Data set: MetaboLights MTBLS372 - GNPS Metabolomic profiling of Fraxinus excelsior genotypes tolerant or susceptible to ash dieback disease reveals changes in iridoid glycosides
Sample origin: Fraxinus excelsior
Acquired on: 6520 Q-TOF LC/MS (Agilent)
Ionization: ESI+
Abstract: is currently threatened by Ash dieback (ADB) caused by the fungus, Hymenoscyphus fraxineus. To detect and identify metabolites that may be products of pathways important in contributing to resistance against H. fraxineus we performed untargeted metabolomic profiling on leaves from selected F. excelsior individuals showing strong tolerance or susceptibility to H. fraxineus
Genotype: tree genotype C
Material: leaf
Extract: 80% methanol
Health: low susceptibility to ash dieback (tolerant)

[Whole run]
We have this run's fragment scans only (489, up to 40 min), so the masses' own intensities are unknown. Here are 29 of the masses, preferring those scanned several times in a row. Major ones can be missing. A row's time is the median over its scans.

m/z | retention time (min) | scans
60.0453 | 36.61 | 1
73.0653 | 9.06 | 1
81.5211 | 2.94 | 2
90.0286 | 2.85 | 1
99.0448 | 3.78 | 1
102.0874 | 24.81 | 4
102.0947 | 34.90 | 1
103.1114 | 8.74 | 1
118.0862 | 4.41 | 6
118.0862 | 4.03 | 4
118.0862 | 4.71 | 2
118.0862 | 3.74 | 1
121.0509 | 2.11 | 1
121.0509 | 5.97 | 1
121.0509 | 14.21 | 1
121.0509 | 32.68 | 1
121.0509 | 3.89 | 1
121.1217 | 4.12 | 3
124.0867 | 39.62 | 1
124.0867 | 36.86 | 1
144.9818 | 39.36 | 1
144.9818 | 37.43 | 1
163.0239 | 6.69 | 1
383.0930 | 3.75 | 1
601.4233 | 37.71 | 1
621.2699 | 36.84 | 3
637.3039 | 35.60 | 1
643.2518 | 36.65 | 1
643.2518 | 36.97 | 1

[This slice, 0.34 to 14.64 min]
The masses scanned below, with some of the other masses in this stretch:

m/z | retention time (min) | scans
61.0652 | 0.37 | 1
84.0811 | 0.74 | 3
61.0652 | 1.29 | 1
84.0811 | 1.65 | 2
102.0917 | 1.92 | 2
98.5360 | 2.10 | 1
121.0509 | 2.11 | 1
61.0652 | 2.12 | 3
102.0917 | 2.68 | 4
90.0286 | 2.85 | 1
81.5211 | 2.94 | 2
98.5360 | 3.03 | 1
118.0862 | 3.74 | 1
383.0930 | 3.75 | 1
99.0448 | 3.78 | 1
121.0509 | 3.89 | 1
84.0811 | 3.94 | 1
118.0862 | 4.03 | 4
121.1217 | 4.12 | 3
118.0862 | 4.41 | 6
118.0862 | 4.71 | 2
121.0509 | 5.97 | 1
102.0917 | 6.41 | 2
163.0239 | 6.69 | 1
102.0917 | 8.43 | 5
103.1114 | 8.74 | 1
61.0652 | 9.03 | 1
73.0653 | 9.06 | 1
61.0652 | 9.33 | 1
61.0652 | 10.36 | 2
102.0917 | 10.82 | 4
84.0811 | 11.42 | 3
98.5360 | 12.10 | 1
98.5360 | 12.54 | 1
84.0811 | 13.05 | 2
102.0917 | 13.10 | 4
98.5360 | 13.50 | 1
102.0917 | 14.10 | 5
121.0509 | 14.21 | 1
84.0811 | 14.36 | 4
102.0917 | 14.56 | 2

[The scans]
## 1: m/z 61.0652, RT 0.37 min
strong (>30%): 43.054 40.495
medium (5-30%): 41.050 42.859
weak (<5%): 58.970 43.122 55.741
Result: Tentative composition C3H9O+. This scan alone may not settle the call.
Possible structures for C3H8O [M+H]+ (probability):
- 0.21 propan-2-ol, CC(C)O
- 0.06 Methoxyethane, CCOC
- 0.73 other
Peak formulas, by exact mass:
- 43.054 = C3H7+ (loss of H2O)

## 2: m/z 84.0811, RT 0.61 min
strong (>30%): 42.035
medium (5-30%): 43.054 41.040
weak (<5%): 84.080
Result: C5H10N+; most likely C5H9N as [M+H]+. No structure assigned.
Possible structures for C5H9N [M+H]+ (probability):
- 0.16 Isovaleronitrile, CC(C)CC#N
- 0.84 other
Peak formulas, by exact mass:
- 84.080 = C5H10N+ precursor
- 43.054 = C3H7+ (loss of C2H3N)
- 42.035 = C2H4N+ (loss of C3H6)

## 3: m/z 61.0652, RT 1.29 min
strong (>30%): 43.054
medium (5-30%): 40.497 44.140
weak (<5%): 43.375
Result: Tentative composition C3H9O+. This scan alone may not settle the call.
Possible structures for C3H8O [M+H]+ (probability):
- 0.22 propan-2-ol, CC(C)O
- 0.78 other
Peak formulas, by exact mass:
- 43.054 = C3H7+ (loss of H2O)

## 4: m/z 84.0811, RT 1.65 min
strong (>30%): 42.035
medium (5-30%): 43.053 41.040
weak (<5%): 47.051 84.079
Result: C5H10N+; most likely C5H9N as [M+H]+. No structure assigned.
Possible structures for C5H9N [M+H]+ (probability):
- 0.16 Isovaleronitrile, CC(C)CC#N
- 0.84 other
Peak formulas, by exact mass:
- 43.053 = C3H7+ (loss of C2H3N)
- 42.035 = C2H4N+ (loss of C3H6)

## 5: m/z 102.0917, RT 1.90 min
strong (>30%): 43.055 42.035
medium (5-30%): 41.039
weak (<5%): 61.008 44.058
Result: Tentative composition C5H12NO+.
Peak formulas, by exact mass:
- 43.055 = C3H7+ (loss of C2H5NO)
- 42.035 = C2H4N+ (loss of C3H8O)
- 41.039 = C3H5+ (loss of C2H7NO)

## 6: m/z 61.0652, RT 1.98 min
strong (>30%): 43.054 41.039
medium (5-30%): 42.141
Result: Ion formula C3H9O+; adduct and structure open. This scan alone may not settle the call.
Possible structures for C3H8O [M+H]+ (probability):
- 0.21 propan-2-ol, CC(C)O
- 0.05 Methoxyethane, CCOC
- 0.74 other
Peak formulas, by exact mass:
- 43.054 = C3H7+ (loss of H2O)

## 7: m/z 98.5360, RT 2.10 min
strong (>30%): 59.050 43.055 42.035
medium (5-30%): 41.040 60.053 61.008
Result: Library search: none. Formula: undetermined.

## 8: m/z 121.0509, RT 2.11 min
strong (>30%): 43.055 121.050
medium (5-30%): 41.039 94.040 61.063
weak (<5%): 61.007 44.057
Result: Ion formula C5H5N4+; adduct and structure open. Much of the strong signal is not assigned to this ion.

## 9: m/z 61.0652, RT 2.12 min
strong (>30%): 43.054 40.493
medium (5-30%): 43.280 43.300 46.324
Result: Tentative composition C3H9O+. This scan alone may not settle the call.
Possible structures for C3H8O [M+H]+ (probability):
- 0.20 propan-2-ol, CC(C)O
- 0.03 Methoxyethane, CCOC
- 0.77 other
Peak formulas, by exact mass:
- 43.054 = C3H7+ (loss of H2O)

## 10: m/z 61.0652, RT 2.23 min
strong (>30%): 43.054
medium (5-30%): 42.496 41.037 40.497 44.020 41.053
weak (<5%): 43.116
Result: Tentative composition C3H9O+. This scan alone may not settle the call.
Possible structures for C3H8O [M+H]+ (probability):
- 0.20 propan-2-ol, CC(C)O
- 0.03 Methoxyethane, CCOC
- 0.77 other
Peak formulas, by exact mass:
- 43.054 = C3H7+ (loss of H2O)

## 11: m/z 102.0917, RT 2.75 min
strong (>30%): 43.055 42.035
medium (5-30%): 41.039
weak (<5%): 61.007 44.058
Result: Tentative composition C5H12NO+.
Peak formulas, by exact mass:
- 43.055 = C3H7+ (loss of C2H5NO)
- 42.035 = C2H4N+ (loss of C3H8O)
- 41.039 = C3H5+ (loss of C2H7NO)

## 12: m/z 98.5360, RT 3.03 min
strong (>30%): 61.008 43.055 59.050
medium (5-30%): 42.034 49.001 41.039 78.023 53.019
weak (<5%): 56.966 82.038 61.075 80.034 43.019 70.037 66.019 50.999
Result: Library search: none. Formula: undetermined.

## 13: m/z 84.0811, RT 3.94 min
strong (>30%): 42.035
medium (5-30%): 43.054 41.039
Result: C5H10N+; most likely C5H9N as [M+H]+. No structure assigned. Likely class: Organonitrogen compounds.
Possible structures for C5H9N [M+H]+ (probability):
- 0.21 Isovaleronitrile, CC(C)CC#N
- 0.79 other
Peak formulas, by exact mass:
- 43.054 = C3H7+ (loss of C2H3N)
- 42.035 = C2H4N+ (loss of C3H6)
- 41.039 = C3H5+ (loss of C2H5N)

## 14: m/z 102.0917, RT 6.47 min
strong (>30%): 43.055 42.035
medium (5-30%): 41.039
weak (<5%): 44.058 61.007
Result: Tentative composition C5H12NO+.
Peak formulas, by exact mass:
- 43.055 = C3H7+ (loss of C2H5NO)
- 42.035 = C2H4N+ (loss of C3H8O)
- 41.039 = C3H5+ (loss of C2H7NO)

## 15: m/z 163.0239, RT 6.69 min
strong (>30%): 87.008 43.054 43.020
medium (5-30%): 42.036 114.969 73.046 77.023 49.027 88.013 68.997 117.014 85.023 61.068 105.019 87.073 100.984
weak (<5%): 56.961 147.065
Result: C5H7O6+; most likely C5H6O6 as [M+H]+. No structure assigned.
Possible structures for C5H6O6 [M+H]+ (probability):
- 0.21 3-(carboxymethoxy)-3-oxopropanoic acid, O=C(O)COC(=O)CC(=O)O
- 0.06 methyl (2-oxo-1,3-dioxolan-4-yl) carbonate, COC(=O)OC1COC(=O)O1
- 0.04 5,6-dihydroxy-1,3-dioxepane-4,7-dione, O=C1OCOC(=O)C(O)C1O
- 0.69 other
Peak formulas, by exact mass:
- 105.019 = C3H5O4+ (loss of C2H2O2)
- 87.008 = C3H3O3+ (loss of C2H4O3)
- 77.023 = C2H5O3+ (loss of C3H2O3)
- 68.997 = C3HO2+ (loss of C2H6O4)
- 49.027 = CH5O2+

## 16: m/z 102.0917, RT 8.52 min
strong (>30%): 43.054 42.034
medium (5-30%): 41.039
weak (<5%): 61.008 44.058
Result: Tentative composition C5H12NO+.
Peak formulas, by exact mass:
- 43.054 = C3H7+ (loss of C2H5NO)
- 42.034 = C2H4N+ (loss of C3H8O)
- 41.039 = C3H5+ (loss of C2H7NO)

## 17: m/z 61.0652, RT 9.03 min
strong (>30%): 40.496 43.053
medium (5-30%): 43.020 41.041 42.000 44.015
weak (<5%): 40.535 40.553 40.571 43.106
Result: Tentative composition C3H9O+. This scan alone may not settle the call. Much of the strong signal is not assigned to this ion.

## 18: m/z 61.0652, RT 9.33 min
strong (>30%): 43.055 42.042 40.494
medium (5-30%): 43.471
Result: Tentative composition C3H9O+. This scan alone may not settle the call.

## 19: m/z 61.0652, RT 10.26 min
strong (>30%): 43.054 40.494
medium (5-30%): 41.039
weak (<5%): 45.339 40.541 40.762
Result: Ion formula C3H9O+; adduct and structure open. This scan alone may not settle the call.
Possible structures for C3H8O [M+H]+ (probability):
- 0.25 Methoxyethane, CCOC
- 0.07 propan-2-ol, CC(C)O
- 0.03 1-propanol, CCCO
- 0.65 other
Peak formulas, by exact mass:
- 43.054 = C3H7+ (loss of H2O)

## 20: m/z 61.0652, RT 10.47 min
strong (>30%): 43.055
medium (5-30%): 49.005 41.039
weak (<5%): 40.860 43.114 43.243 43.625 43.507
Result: Ion formula C3H9O+; adduct and structure open. This scan alone may not settle the call.
Possible structures for C3H8O [M+H]+ (probability):
- 0.25 Methoxyethane, CCOC
- 0.07 propan-2-ol, CC(C)O
- 0.03 1-propanol, CCCO
- 0.65 other
Peak formulas, by exact mass:
- 43.055 = C3H7+ (loss of H2O)

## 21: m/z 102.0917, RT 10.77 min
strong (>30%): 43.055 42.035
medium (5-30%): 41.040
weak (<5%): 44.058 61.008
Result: Tentative composition C5H12NO+.
Peak formulas, by exact mass:
- 43.055 = C3H7+ (loss of C2H5NO)
- 42.035 = C2H4N+ (loss of C3H8O)
- 41.040 = C3H5+ (loss of C2H7NO)

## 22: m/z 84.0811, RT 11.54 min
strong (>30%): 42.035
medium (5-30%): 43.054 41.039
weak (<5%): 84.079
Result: C5H10N+; most likely C5H9N as [M+H]+. No structure assigned.
Possible structures for C5H9N [M+H]+ (probability):
- 0.21 Isovaleronitrile, CC(C)CC#N
- 0.79 other
Peak formulas, by exact mass:
- 43.054 = C3H7+ (loss of C2H3N)
- 42.035 = C2H4N+ (loss of C3H6)
- 41.039 = C3H5+ (loss of C2H5N)

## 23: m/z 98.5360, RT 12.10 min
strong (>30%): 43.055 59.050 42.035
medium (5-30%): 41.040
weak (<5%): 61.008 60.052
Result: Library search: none. Formula: undetermined.

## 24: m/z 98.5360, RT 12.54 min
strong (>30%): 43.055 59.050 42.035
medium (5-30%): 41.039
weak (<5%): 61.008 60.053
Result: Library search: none. Formula: undetermined.

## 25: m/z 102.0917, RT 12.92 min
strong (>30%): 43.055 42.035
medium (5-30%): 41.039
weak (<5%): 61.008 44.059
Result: Tentative composition C5H12NO+.
Peak formulas, by exact mass:
- 43.055 = C3H7+ (loss of C2H5NO)
- 42.035 = C2H4N+ (loss of C3H8O)
- 41.039 = C3H5+ (loss of C2H7NO)

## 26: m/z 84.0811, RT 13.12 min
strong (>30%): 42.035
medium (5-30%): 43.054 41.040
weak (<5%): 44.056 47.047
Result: C5H10N+; most likely C5H9N as [M+H]+. No structure assigned.
Possible structures for C5H9N [M+H]+ (probability):
- 0.21 Isovaleronitrile, CC(C)CC#N
- 0.79 other
Peak formulas, by exact mass:
- 43.054 = C3H7+ (loss of C2H3N)
- 42.035 = C2H4N+ (loss of C3H6)

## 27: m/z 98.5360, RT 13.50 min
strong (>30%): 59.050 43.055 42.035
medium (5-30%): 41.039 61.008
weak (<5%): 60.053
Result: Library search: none. Formula: undetermined.

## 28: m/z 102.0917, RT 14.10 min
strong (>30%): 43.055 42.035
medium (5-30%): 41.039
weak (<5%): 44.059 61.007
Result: Tentative composition C5H12NO+.
Peak formulas, by exact mass:
- 43.055 = C3H7+ (loss of C2H5NO)
- 42.035 = C2H4N+ (loss of C3H8O)
- 41.039 = C3H5+ (loss of C2H7NO)

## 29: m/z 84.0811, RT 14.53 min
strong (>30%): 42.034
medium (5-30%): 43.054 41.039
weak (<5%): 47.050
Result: C5H10N+; most likely C5H9N as [M+H]+. No structure assigned.
Possible structures for C5H9N [M+H]+ (probability):
- 0.21 Isovaleronitrile, CC(C)CC#N
- 0.79 other
Peak formulas, by exact mass:
- 43.054 = C3H7+ (loss of C2H3N)
- 42.034 = C2H4N+ (loss of C3H6)
- 41.039 = C3H5+ (loss of C2H5N)

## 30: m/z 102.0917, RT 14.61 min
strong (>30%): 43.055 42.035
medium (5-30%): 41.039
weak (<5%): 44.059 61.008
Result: Tentative composition C5H12NO+.
Peak formulas, by exact mass:
- 43.055 = C3H7+ (loss of C2H5NO)
- 42.035 = C2H4N+ (loss of C3H8O)
- 41.039 = C3H5+ (loss of C2H7NO)

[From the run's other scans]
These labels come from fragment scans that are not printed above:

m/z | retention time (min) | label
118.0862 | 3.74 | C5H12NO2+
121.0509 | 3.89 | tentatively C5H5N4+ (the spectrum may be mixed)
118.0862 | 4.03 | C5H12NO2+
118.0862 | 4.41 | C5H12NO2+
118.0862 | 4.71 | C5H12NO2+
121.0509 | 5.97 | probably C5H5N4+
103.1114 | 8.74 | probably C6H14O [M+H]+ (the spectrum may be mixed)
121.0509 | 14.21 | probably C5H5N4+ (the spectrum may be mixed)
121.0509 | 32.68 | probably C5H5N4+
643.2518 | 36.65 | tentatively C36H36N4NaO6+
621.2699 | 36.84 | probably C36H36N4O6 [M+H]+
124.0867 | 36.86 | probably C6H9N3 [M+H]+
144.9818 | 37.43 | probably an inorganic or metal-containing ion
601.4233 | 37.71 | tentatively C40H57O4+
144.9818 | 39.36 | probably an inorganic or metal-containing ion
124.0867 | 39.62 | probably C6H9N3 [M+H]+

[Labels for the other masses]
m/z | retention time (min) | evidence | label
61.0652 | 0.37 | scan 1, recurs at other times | tentatively C3H9O+ (perhaps background, or a peak's tail)
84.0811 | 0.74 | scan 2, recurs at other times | probably C5H9N [M+H]+ (perhaps background, or a peak's tail)
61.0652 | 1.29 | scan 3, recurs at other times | tentatively C3H9O+ (perhaps background, or a peak's tail)
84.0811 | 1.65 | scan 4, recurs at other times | probably C5H9N [M+H]+ (perhaps background, or a peak's tail)
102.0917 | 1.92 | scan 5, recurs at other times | tentatively C5H12NO+ (perhaps background, or a peak's tail)
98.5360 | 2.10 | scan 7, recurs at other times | not assigned (perhaps background, or a peak's tail)
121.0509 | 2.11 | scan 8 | probably C5H5N4+ (the spectrum may be mixed)
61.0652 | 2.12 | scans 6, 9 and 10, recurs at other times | probably C3H9O+ (perhaps background, or a peak's tail)
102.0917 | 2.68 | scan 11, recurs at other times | tentatively C5H12NO+ (perhaps background, or a peak's tail)
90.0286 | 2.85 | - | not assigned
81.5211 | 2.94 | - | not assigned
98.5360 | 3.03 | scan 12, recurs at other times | not assigned (perhaps background, or a peak's tail)
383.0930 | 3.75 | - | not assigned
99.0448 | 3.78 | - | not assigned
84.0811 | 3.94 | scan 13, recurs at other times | probably C5H9N [M+H]+ (perhaps background, or a peak's tail)
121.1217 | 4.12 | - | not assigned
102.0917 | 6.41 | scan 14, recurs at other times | tentatively C5H12NO+ (perhaps background, or a peak's tail)
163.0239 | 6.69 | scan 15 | probably C5H6O6 [M+H]+
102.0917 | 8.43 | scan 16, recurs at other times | tentatively C5H12NO+ (perhaps background, or a peak's tail)
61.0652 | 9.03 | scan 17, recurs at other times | tentatively C3H9O+ (the spectrum may be mixed) (perhaps background, or a peak's tail)
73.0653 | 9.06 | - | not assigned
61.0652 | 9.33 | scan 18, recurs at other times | tentatively C3H9O+ (perhaps background, or a peak's tail)
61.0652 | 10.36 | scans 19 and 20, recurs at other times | probably C3H9O+ (perhaps background, or a peak's tail)
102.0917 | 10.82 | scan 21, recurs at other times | tentatively C5H12NO+ (perhaps background, or a peak's tail)
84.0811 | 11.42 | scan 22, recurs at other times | probably C5H9N [M+H]+ (perhaps background, or a peak's tail)
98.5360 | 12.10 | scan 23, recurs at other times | not assigned (perhaps background, or a peak's tail)
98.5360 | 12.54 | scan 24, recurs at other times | not assigned (perhaps background, or a peak's tail)
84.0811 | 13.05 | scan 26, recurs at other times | probably C5H9N [M+H]+ (perhaps background, or a peak's tail)
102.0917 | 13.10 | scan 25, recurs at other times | tentatively C5H12NO+ (perhaps background, or a peak's tail)
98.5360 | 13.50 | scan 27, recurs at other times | not assigned (perhaps background, or a peak's tail)
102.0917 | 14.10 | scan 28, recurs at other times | tentatively C5H12NO+ (perhaps background, or a peak's tail)
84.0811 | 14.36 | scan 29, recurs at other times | probably C5H9N [M+H]+ (perhaps background, or a peak's tail)
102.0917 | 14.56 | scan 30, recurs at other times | tentatively C5H12NO+ (perhaps background, or a peak's tail)
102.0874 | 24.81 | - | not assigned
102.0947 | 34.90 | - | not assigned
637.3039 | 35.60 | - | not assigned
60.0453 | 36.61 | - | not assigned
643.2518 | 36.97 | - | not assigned